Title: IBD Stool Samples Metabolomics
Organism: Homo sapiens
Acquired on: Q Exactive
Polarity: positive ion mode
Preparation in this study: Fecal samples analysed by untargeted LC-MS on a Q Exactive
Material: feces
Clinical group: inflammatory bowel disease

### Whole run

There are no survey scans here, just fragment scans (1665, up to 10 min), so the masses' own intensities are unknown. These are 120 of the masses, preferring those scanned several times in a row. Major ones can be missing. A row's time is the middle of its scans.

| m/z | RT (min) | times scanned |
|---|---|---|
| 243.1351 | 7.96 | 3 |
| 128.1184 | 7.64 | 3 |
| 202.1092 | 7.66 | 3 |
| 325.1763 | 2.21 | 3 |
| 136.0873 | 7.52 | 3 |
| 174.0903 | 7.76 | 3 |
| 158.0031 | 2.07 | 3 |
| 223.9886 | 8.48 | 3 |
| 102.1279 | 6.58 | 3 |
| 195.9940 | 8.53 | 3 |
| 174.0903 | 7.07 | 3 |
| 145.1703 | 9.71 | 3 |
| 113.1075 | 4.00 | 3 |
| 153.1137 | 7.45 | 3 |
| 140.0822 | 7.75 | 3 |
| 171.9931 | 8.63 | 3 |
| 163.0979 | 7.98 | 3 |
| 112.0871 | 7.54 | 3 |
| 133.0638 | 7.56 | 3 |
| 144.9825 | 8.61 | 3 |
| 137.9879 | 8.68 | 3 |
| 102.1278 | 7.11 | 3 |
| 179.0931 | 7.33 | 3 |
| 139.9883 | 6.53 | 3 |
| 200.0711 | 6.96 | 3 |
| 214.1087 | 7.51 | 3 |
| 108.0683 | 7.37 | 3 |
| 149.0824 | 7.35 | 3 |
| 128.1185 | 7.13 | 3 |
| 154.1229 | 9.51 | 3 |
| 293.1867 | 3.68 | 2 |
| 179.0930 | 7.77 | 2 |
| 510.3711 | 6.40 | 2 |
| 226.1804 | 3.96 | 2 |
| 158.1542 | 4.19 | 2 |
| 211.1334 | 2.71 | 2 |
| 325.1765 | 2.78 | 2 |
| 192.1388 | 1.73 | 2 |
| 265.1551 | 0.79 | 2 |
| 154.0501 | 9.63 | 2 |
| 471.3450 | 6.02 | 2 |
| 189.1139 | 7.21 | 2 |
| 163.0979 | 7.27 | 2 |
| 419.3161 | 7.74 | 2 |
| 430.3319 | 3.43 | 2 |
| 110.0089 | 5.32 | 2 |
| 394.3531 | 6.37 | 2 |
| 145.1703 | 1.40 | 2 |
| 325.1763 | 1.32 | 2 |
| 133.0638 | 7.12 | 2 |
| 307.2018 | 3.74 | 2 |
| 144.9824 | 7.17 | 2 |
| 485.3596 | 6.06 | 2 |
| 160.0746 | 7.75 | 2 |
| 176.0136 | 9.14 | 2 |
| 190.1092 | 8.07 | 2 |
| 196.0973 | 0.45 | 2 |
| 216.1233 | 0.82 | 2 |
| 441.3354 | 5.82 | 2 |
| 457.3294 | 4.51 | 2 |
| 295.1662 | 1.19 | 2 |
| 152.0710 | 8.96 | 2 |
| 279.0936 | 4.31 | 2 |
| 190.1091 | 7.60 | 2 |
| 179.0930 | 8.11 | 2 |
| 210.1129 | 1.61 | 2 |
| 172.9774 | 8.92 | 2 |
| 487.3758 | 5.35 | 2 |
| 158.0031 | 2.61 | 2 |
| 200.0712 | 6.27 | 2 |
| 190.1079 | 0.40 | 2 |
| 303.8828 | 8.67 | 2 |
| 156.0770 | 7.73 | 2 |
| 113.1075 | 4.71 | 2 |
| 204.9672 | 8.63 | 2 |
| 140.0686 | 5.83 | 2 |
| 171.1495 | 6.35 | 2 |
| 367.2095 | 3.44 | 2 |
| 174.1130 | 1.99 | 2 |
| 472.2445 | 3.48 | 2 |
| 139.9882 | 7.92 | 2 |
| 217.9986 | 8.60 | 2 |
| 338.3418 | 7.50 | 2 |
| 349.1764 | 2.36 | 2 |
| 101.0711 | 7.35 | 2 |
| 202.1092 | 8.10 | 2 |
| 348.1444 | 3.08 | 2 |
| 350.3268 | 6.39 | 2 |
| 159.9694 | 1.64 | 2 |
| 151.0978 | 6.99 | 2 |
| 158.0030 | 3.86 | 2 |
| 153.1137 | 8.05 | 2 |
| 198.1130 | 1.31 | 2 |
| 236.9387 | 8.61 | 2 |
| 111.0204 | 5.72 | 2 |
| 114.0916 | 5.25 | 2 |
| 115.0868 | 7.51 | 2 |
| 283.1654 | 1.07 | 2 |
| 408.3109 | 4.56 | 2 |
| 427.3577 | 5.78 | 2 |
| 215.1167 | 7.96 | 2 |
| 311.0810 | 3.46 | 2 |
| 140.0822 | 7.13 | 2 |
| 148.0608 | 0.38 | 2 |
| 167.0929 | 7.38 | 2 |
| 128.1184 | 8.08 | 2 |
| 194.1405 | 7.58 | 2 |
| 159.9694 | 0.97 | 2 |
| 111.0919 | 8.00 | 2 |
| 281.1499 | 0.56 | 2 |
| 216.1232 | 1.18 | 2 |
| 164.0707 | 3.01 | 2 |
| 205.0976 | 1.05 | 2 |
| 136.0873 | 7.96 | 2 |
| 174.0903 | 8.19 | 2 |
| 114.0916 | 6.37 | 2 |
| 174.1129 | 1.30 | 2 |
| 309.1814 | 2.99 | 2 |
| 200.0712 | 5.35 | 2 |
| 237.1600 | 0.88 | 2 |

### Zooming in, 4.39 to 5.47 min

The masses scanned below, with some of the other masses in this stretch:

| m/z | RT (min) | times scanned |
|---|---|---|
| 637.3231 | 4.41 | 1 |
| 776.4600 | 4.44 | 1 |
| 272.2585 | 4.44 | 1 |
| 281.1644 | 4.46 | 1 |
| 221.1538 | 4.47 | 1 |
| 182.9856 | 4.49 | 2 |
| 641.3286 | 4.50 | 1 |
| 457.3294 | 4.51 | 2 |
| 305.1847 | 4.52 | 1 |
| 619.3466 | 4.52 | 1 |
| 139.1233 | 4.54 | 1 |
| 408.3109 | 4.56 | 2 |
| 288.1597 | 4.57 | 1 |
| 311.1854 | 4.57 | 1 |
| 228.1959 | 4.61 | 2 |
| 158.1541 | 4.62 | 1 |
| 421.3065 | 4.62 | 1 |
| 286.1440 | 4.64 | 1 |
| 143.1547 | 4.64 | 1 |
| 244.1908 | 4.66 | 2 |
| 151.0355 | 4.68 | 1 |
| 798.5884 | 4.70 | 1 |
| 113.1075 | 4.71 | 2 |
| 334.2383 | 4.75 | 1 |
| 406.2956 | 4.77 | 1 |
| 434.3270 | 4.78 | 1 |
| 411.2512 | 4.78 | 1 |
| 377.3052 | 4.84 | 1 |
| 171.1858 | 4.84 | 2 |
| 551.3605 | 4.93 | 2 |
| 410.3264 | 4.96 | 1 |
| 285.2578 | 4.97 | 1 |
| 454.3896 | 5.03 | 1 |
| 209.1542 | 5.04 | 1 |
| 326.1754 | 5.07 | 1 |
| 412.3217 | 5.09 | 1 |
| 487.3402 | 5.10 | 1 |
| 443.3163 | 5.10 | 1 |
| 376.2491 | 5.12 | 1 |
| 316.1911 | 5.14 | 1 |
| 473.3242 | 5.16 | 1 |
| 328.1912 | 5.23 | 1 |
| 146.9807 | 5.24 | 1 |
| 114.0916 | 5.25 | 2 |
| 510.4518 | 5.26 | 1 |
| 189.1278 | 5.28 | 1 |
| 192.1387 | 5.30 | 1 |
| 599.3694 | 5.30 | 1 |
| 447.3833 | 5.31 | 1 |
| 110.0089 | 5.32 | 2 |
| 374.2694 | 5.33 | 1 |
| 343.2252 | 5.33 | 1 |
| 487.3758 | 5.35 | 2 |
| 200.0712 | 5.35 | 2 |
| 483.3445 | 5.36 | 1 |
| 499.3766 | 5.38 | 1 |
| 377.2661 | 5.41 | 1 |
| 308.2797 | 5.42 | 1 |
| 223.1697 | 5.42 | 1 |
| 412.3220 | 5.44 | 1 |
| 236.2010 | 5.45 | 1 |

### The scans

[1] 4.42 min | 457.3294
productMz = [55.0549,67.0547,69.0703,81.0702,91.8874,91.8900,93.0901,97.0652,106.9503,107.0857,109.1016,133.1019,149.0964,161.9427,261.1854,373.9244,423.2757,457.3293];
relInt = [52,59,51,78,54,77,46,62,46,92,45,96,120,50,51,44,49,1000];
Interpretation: Best ion formula, uncertain: C27H46NaO4+. This ion alone may not settle the call.
Peak formulas, by exact mass: m/z 55.0549 C4H7+; m/z 67.0547 C5H7+; m/z 69.0703 C5H9+; m/z 81.0702 C6H9+; m/z 97.0652 C6H9O+; m/z 107.0857 C8H11+; m/z 109.1016 C8H13+; m/z 133.1019 C10H13+; m/z 149.0964 C10H13O+; m/z 261.1854 C17H25O2+; m/z 457.3293 C27H46NaO4+ (precursor)

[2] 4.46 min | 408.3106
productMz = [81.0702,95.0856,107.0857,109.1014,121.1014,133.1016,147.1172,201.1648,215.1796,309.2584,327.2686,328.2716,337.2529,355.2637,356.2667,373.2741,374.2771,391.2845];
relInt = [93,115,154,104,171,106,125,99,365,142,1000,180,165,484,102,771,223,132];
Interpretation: [M+NH4]+ of C24H38O4; probably 12-Ketolithocholic acid, CC(CCC(=O)O)C1CCC2C3CCC4CC(O)CCC4(C)C3CC(=O)C12C or a near isomer.
Chance of each structure for C24H38O4 [M+NH4]+: 12-Ketolithocholic acid, CC(CCC(=O)O)C1CCC2C3CCC4CC(O)CCC4(C)C3CC(=O)C12C 28%; 3a,7k-chenodeoxy-cholic-acid, CC(CCC(=O)O)C1CCC2C3C(=O)CC4CC(O)CCC4(C)C3CCC12C 13%; 3beta-Hydroxy-11-oxo-5beta-cholan-24-oic Acid, CC(CCC(=O)O)C1CCC2C3CCC4CC(O)CCC4(C)C3C(=O)CC12C 5%; 7beta-Hydroxy-12-oxo-5beta-cholan-24-oic Acid, CC(CCC(=O)O)C1CCC2C3C(O)CC4CCCCC4(C)C3CC(=O)C12C 4%; CC(CCC(=O)O)C1CCC2C3CC(=O)C4CC(O)CCC4(C)C3CCC12C 4%; something else 46%
Peak formulas, by exact mass: m/z 81.0702 C6H9+; m/z 95.0856 C7H11+; m/z 107.0857 C8H11+; m/z 109.1014 C8H13+; m/z 121.1014 C9H13+; m/z 133.1016 C10H13+; m/z 147.1172 C11H15+; m/z 201.1648 C15H21+; m/z 215.1796 C16H23+; m/z 309.2584 C23H33+; m/z 327.2686 C23H35O+; m/z 337.2529 C24H33O+; m/z 355.2637 C24H35O2+ (2 H2O + NH3 lost); m/z 373.2741 C24H37O3+ (H2O + NH3 lost); m/z 391.2845 C24H39O4+ (NH3 lost)

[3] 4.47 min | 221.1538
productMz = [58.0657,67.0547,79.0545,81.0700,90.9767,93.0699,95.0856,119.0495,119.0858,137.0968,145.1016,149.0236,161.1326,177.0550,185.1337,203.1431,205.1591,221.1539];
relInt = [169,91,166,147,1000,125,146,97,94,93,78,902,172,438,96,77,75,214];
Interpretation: The ion is C14H21O2+. A better scan would help confirm this. Some main peaks are unassigned, so the spectrum may be mixed.

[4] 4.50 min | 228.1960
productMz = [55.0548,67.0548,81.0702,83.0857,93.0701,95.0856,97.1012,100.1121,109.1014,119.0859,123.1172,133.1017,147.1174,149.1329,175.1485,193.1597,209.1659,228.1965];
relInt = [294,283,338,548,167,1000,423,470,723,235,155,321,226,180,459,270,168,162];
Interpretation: The ion is C13H26NO2+.
Peak formulas, by exact mass: m/z 55.0548 C4H7+; m/z 67.0548 C5H7+; m/z 81.0702 C6H9+; m/z 83.0857 C6H11+; m/z 93.0701 C7H9+; m/z 95.0856 C7H11+; m/z 97.1012 C7H13+; m/z 109.1014 C8H13+; m/z 119.0859 C9H11+; m/z 123.1172 C9H15+; m/z 133.1017 C10H13+; m/z 147.1174 C11H15+; m/z 149.1329 C11H17+; m/z 175.1485 C13H19+ (2 H2O + NH3 lost); m/z 193.1597 C13H21O+ (H2O + NH3 lost); m/z 228.1965 C13H26NO2+ (precursor)

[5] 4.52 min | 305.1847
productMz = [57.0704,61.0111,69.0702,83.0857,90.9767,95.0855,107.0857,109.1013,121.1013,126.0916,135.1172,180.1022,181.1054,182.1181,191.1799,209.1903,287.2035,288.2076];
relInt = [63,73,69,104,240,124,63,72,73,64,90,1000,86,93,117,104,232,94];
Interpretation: By mass alone: 135.1172 C10H15+, 126.0916 C7H12NO+, 121.1013 C9H13+, 109.1013 C8H13+, 107.0857 C8H11+, 95.0855 C7H11+, 83.0857 C6H11+, 69.0702 C5H9+, 57.0704 C4H9+. No confident formula. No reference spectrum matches.

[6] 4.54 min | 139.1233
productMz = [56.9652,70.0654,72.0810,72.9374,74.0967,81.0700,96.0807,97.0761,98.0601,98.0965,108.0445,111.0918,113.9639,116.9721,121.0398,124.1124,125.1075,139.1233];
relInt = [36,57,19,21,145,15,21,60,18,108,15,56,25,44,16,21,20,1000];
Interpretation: Best ion formula, uncertain: C8H15N2+. A better scan would help confirm this.
Peak formulas, by exact mass: m/z 70.0654 C4H8N+ (C4H7N lost); m/z 72.0810 C4H10N+ (C4H5N lost); m/z 74.0967 C4H12N+ (C4H3N lost); m/z 81.0700 C6H9+ (C2H6N2 lost); m/z 96.0807 C6H10N+ (C2H5N lost); m/z 97.0761 C5H9N2+ (C3H6 lost); m/z 98.0965 C6H12N+ (C2H3N lost); m/z 111.0918 C6H11N2+ (C2H4 lost); m/z 125.1075 C7H13N2+ (CH2 lost); m/z 139.1233 C8H15N2+ (precursor)

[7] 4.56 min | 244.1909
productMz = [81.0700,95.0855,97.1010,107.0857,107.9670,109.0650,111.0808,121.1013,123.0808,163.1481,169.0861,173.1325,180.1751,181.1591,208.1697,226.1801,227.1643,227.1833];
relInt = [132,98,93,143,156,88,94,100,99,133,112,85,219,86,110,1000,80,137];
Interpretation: Ion C13H26NO3+, likely [M+H]+ of C13H25NO3; structure open.
Chance of each structure for C13H25NO3 [M+H]+: 13-amino-13-oxotridecanoic acid, NC(=O)CCCCCCCCCCCC(=O)O (in silico) 21%; something else 79%
Peak formulas, by exact mass: m/z 81.0700 C6H9+; m/z 95.0855 C7H11+; m/z 97.1010 C7H13+; m/z 107.0857 C8H11+; m/z 109.0650 C7H9O+; m/z 111.0808 C7H11O+; m/z 121.1013 C9H13+; m/z 123.0808 C8H11O+; m/z 163.1481 C12H19+; m/z 173.1325 C13H17+; m/z 180.1751 C12H22N+ (CH2O2 + H2O lost); m/z 181.1591 C12H21O+ (CH5NO2 lost); m/z 208.1697 C13H22NO+ (2 H2O lost); m/z 226.1801 C13H24NO2+ (H2O lost); m/z 227.1643 C13H23O3+ (NH3 lost)

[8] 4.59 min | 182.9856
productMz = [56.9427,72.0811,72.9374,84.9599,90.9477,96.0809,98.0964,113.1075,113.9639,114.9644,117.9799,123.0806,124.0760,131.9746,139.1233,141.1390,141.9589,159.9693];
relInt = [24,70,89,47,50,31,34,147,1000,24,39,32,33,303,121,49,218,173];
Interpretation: Reads as inorganic or metal-containing ion.

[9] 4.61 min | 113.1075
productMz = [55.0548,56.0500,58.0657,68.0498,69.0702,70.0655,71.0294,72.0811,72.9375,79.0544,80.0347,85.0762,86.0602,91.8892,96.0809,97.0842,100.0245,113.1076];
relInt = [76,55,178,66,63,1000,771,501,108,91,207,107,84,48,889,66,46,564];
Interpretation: The ion is C6H13N2+.
Peak formulas, by exact mass: m/z 55.0548 C4H7+ (C2H6N2 lost); m/z 56.0500 C3H6N+ (C3H7N lost); m/z 58.0657 C3H8N+ (C3H5N lost); m/z 68.0498 C4H6N+ (C2H7N lost); m/z 69.0702 C5H9+ (CH4N2 lost); m/z 70.0655 C4H8N+ (C2H5N lost); m/z 72.0811 C4H10N+ (C2H3N lost); m/z 85.0762 C4H9N2+ (C2H4 lost); m/z 96.0809 C6H10N+ (NH3 lost); m/z 113.1076 C6H13N2+ (precursor)

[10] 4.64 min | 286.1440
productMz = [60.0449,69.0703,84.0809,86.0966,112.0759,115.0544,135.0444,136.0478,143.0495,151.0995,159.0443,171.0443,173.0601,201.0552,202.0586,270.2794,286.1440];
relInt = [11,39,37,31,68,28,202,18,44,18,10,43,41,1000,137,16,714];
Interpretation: C17H19NO3, seen as [M+H]+. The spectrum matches Piperine, O1COc2ccc(C=CC=CC(=O)N3CCCCC3)cc21 (MSI level 2). A positional isomer or stereoisomer could give the same spectrum.
Peak formulas, by exact mass: m/z 69.0703 C5H9+; m/z 84.0809 C5H10N+ tetrahydropyridinium (piperidine type); m/z 86.0966 C5H12N+; m/z 112.0759 C6H10NO+; m/z 115.0544 C9H7+; m/z 135.0444 C8H7O2+; m/z 143.0495 C10H7O+; m/z 159.0443 C10H7O2+; m/z 171.0443 C11H7O2+; m/z 173.0601 C11H9O2+; m/z 201.0552 C12H9O3+ (C5H11N lost); m/z 286.1440 C17H20NO3+ (precursor)

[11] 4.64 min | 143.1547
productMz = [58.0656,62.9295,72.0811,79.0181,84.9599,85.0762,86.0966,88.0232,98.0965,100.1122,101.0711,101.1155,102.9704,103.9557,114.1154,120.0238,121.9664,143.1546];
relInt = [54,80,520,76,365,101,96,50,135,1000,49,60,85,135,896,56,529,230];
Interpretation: The ion is C8H19N2+.
Peak formulas, by exact mass: m/z 58.0656 C3H8N+ (C5H11N lost); m/z 72.0811 C4H10N+ (C4H9N lost); m/z 85.0762 C4H9N2+ (C4H10 lost); m/z 86.0966 C5H12N+ (C3H7N lost); m/z 98.0965 C6H12N+ (C2H7N lost); m/z 100.1122 C6H14N+ (C2H5N lost); m/z 143.1546 C8H19N2+ (precursor)

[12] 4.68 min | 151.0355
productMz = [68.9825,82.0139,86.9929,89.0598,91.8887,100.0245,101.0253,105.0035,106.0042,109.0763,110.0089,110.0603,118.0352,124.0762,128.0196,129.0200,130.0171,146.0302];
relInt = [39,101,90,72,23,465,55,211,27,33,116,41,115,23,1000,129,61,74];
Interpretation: Reads as magnesium adduct ion (MgC5H7N2O2+).

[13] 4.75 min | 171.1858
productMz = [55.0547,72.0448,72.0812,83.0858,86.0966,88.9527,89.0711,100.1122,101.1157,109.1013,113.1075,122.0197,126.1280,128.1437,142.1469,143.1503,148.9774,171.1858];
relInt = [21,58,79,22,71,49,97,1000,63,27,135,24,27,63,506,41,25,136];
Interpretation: Ion C10H23N2+, likely [M+H]+ of C10H22N2; structure open.
Chance of each structure for C10H22N2 [M+H]+: N,N,N',N'-tetraethylethene-1,2-diamine, CCN(C=CN(CC)CC)CC 17%; something else 83%
Peak formulas, by exact mass: m/z 72.0812 C4H10N+ (C6H13N lost); m/z 86.0966 C5H12N+ (C5H11N lost); m/z 100.1122 C6H14N+ (C4H9N lost); m/z 113.1075 C6H13N2+ (C4H10 lost); m/z 128.1437 C8H18N+ (C2H5N lost); m/z 171.1858 C10H23N2+ (precursor)

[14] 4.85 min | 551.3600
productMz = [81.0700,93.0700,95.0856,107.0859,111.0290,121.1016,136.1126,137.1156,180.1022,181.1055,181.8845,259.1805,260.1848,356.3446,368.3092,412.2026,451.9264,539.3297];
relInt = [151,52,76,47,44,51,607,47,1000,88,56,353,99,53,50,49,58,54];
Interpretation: By mass alone: 136.1126 C9H14N+, 121.1016 C9H13+, 95.0856 C7H11+, 93.0700 C7H9+, 81.0700 C6H9+. Tentative formulas, best first: C32H47N4O4+ 0.09. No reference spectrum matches.

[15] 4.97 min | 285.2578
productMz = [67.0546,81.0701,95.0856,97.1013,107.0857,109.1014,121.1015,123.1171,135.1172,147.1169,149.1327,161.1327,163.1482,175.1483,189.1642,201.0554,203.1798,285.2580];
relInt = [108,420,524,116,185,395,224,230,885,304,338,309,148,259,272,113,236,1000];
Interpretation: The ion is C21H33+.
Chance of each structure: pregnanediol, CC(O)C1CCC2C3CCC4CC(O)CCC4(C)C3CCC12C as [M+H-2H2O]+ 13%; CC=C1CCC2C3CCC4CC(O)CCC4(C)C3CCC12C as [M+H-H2O]+ 3%; something else 84%
Peak formulas, by exact mass: m/z 67.0546 C5H7+; m/z 81.0701 C6H9+; m/z 95.0856 C7H11+; m/z 97.1013 C7H13+; m/z 107.0857 C8H11+; m/z 109.1014 C8H13+; m/z 121.1015 C9H13+; m/z 123.1171 C9H15+; m/z 135.1172 C10H15+; m/z 147.1169 C11H15+; m/z 149.1327 C11H17+; m/z 161.1327 C12H17+; m/z 163.1482 C12H19+; m/z 175.1483 C13H19+; m/z 189.1642 C14H21+ (C7H12 lost); m/z 203.1798 C15H23+ (C6H10 lost); m/z 285.2580 C21H33+ (precursor)

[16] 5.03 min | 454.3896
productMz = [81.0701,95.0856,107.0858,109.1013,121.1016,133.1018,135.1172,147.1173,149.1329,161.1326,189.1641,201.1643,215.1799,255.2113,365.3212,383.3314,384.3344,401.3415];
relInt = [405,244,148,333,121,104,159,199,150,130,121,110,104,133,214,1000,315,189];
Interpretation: Ion C27H52NO4+, likely [M+NH4]+ of C27H48O4; structure open. Class: Steroids and steroid derivatives.
Peak formulas, by exact mass: m/z 81.0701 C6H9+; m/z 95.0856 C7H11+; m/z 107.0858 C8H11+; m/z 109.1013 C8H13+; m/z 121.1016 C9H13+; m/z 133.1018 C10H13+; m/z 135.1172 C10H15+; m/z 147.1173 C11H15+; m/z 149.1329 C11H17+; m/z 161.1326 C12H17+; m/z 189.1641 C14H21+; m/z 201.1643 C15H21+; m/z 215.1799 C16H23+; m/z 365.3212 C27H41+; m/z 383.3314 C27H43O+; m/z 401.3415 C27H45O2+ (2 H2O + NH3 lost)

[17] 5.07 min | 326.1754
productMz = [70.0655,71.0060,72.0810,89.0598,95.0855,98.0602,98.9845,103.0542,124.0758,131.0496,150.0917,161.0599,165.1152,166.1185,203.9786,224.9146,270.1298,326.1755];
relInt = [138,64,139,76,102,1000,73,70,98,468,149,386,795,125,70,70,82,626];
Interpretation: The ion is C20H24NO3+. Class: Benzodioxoles.
Peak formulas, by exact mass: m/z 70.0655 C4H8N+; m/z 72.0810 C4H10N+; m/z 95.0855 C7H11+; m/z 98.0602 C5H8NO+; m/z 103.0542 C8H7+; m/z 124.0758 C7H10NO+; m/z 131.0496 C9H7O+; m/z 150.0917 C9H12NO+; m/z 161.0599 C10H9O2+; m/z 165.1152 C10H15NO+•; m/z 326.1755 C20H24NO3+ (precursor)

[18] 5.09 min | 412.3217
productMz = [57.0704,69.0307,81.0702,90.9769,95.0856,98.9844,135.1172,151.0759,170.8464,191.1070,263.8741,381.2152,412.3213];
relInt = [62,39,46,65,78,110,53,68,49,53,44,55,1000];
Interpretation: Best ion formula, uncertain: C27H42NO2+.

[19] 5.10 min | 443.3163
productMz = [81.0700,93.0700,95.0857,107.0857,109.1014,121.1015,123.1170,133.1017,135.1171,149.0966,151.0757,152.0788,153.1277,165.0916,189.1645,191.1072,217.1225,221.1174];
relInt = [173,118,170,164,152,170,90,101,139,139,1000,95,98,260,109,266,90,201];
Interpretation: The ion is C28H43O4+. Class: Prenol lipids.
Peak formulas, by exact mass: m/z 81.0700 C6H9+; m/z 93.0700 C7H9+; m/z 95.0857 C7H11+; m/z 107.0857 C8H11+; m/z 109.1014 C8H13+; m/z 121.1015 C9H13+; m/z 123.1170 C9H15+; m/z 133.1017 C10H13+; m/z 135.1171 C10H15+; m/z 149.0966 C10H13O+; m/z 151.0757 C9H11O2+; m/z 153.1277 C10H17O+; m/z 165.0916 C10H13O2+; m/z 189.1645 C14H21+; m/z 191.1072 C12H15O2+; m/z 217.1225 C14H17O2+; m/z 221.1174 C13H17O3+

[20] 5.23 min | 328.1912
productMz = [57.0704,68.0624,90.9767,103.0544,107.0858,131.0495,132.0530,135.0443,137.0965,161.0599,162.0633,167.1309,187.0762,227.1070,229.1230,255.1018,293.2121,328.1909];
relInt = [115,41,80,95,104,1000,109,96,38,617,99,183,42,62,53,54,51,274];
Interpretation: The ion is C20H26NO3+.
Peak formulas, by exact mass: m/z 57.0704 C4H9+; m/z 103.0544 C8H7+; m/z 107.0858 C8H11+; m/z 131.0495 C9H7O+; m/z 135.0443 C8H7O2+; m/z 161.0599 C10H9O2+; m/z 187.0762 C12H11O2+; m/z 227.1070 C15H15O2+; m/z 229.1230 C15H17O2+ (C5H9NO lost); m/z 255.1018 C16H15O3+ (C4H11N lost); m/z 328.1909 C20H26NO3+ (precursor)

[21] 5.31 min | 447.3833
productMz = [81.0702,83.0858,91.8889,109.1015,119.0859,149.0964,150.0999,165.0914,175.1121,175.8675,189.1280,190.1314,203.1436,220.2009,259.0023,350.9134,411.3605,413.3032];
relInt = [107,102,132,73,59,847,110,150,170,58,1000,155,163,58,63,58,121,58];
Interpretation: Ion C29H51O3+, likely [M+H]+ of C29H50O3; structure open.
Chance of each structure for C29H50O3 [M+H]+: 13-hydroxy-alpha-tocopherol, Cc1c(C)c2c(c(C)c1O)CCC(C)(CCCC(C)CCCC(C)CCCC(C)CO)O2 7%; Cc1c(C)c2c(c(C)c1O)CCC(C)(CCCC(C)CCCC(C)CCCC(C)(C)O)O2 5%; Tocopherylquinone, CC1=C(C)C(=O)C(CCC(C)(O)CCCC(C)CCCC(C)CCCC(C)C)=C(C)C1=O 3%; something else 85%
Peak formulas, by exact mass: m/z 81.0702 C6H9+; m/z 83.0858 C6H11+; m/z 109.1015 C8H13+; m/z 119.0859 C9H11+; m/z 149.0964 C10H13O+; m/z 165.0914 C10H13O2+; m/z 175.1121 C12H15O+; m/z 189.1280 C13H17O+; m/z 203.1436 C14H19O+

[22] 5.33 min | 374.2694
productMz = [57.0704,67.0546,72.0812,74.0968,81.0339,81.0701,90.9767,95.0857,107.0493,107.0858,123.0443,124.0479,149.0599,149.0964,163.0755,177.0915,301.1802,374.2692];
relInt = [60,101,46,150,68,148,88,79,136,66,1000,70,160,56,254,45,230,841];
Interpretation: Ion C23H36NO3+, likely [M+H]+ of C23H35NO3; structure open.
Chance of each structure for C23H35NO3 [M+H]+: CC(C)CNC(=O)C=CC=CCCCCCCCCc1ccc(O)c(O)c1 (in silico) 20%; something else 80%
Peak formulas, by exact mass: m/z 57.0704 C4H9+; m/z 67.0546 C5H7+; m/z 72.0812 C4H10N+; m/z 74.0968 C4H12N+; m/z 81.0339 C5H5O+; m/z 81.0701 C6H9+; m/z 95.0857 C7H11+; m/z 107.0493 C7H7O+; m/z 107.0858 C8H11+; m/z 123.0443 C7H7O2+; m/z 149.0599 C9H9O2+; m/z 149.0964 C10H13O+; m/z 163.0755 C10H11O2+; m/z 177.0915 C11H13O2+; m/z 301.1802 C19H25O3+ (C4H11N lost); m/z 374.2692 C23H36NO3+ (precursor)

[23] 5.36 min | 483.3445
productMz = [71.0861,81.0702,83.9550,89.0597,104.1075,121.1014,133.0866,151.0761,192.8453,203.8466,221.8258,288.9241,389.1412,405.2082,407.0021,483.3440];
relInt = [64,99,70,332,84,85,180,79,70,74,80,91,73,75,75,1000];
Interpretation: The ion is C29H48NaO4+. This ion alone may not settle the call.
Peak formulas, by exact mass: m/z 71.0861 C5H11+; m/z 81.0702 C6H9+; m/z 121.1014 C9H13+; m/z 151.0761 C9H11O2+; m/z 483.3440 C29H48NaO4+ (precursor)

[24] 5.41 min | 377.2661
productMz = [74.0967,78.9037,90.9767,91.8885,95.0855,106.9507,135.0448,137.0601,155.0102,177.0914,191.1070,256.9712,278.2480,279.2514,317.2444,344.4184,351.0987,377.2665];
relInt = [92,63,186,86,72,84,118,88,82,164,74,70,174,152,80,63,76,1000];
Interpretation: Best ion formula, uncertain: C21H38NaO4+. This ion alone may not settle the call.

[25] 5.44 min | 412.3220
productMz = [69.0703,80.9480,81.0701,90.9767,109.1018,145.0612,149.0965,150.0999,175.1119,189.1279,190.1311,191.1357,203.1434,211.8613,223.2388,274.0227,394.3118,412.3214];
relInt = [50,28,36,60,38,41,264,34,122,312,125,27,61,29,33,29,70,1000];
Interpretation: The ion is C27H42NO2+.
Peak formulas, by exact mass: m/z 69.0703 C5H9+; m/z 81.0701 C6H9+; m/z 109.1018 C8H13+; m/z 149.0965 C10H13O+; m/z 175.1119 C12H15O+; m/z 189.1279 C13H17O+; m/z 203.1434 C14H19O+; m/z 394.3118 C27H40NO+ (H2O lost); m/z 412.3214 C27H42NO2+ (precursor)

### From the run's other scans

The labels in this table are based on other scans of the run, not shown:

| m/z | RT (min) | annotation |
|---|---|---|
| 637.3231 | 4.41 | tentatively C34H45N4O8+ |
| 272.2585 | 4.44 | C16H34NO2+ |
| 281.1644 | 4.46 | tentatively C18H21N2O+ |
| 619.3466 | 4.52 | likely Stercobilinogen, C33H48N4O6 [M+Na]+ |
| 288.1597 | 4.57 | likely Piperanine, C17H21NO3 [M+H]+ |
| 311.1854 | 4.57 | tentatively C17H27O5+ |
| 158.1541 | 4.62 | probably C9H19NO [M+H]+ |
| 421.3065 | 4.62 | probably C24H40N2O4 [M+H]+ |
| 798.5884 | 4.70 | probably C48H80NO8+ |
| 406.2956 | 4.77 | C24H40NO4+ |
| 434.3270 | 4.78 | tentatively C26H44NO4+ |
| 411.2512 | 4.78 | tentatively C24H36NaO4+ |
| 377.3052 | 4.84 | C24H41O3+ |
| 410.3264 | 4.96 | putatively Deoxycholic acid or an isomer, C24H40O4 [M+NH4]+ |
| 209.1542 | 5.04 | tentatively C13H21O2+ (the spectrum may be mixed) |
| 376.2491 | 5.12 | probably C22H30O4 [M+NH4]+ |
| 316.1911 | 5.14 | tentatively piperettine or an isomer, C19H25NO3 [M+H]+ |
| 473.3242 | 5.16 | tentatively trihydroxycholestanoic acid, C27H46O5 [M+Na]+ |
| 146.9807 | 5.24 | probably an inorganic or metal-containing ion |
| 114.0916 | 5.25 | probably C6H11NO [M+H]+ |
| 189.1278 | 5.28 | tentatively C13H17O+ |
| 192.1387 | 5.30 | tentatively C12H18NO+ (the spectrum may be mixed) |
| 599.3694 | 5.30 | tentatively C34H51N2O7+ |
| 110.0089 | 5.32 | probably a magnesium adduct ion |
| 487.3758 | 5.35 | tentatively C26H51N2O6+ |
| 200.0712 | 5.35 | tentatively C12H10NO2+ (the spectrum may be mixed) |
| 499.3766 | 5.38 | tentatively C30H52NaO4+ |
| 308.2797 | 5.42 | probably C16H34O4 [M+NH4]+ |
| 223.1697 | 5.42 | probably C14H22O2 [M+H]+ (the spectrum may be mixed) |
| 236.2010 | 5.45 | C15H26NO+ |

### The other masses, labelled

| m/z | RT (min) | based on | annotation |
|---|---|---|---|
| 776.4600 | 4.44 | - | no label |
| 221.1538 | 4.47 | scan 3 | probably C14H21O2+ (the spectrum may be mixed) |
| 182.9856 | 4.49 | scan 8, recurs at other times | probably an inorganic or metal-containing ion (perhaps background, or a peak's tail) |
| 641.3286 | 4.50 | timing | probably [M+2Na-H]+ of the molecule that gives 619.3466 (likely Stercobilinogen) |
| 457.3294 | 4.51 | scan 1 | tentatively C27H46NaO4+ |
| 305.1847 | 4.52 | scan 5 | no label |
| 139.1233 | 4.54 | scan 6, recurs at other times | tentatively C8H15N2+ (perhaps background, or a peak's tail) |
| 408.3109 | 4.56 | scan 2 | likely 12-Ketolithocholic acid or an isomer, C24H38O4 [M+NH4]+ |
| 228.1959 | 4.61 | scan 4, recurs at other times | C13H26NO2+ (perhaps background, or a peak's tail) |
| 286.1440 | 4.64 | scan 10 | putatively Piperine, C17H19NO3 [M+H]+ |
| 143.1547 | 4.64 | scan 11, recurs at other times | C8H19N2+ (perhaps background, or a peak's tail) |
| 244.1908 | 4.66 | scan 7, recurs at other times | probably C13H25NO3 [M+H]+ (perhaps background, or a peak's tail) |
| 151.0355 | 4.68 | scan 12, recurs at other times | probably a magnesium adduct ion (perhaps background, or a peak's tail) |
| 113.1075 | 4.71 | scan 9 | C6H13N2+ |
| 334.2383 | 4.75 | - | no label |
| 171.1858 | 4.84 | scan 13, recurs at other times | probably C10H22N2 [M+H]+ (perhaps background, or a peak's tail) |
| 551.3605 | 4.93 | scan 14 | no label |
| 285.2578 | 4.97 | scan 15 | C21H33+ |
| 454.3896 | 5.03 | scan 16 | probably C27H48O4 [M+NH4]+ |
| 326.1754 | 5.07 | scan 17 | C20H24NO3+ |
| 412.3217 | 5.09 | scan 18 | tentatively C27H42NO2+ |
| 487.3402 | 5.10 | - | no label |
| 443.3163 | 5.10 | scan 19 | C28H43O4+ |
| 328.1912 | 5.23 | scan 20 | C20H26NO3+ |
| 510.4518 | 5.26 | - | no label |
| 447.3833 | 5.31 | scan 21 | probably C29H50O3 [M+H]+ |
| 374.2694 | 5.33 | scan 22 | probably C23H35NO3 [M+H]+ |
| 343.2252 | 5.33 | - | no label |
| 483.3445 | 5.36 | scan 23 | probably C29H48NaO4+ |
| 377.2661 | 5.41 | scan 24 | tentatively C21H38NaO4+ |
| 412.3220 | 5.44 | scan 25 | C27H42NO2+ |

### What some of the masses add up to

- At 4.52 min, 2 masses probably come from one molecule, likely Stercobilinogen (C33H48N4O6): 619.3466 [M+Na]+ and 641.3286 [M+2Na-H]+.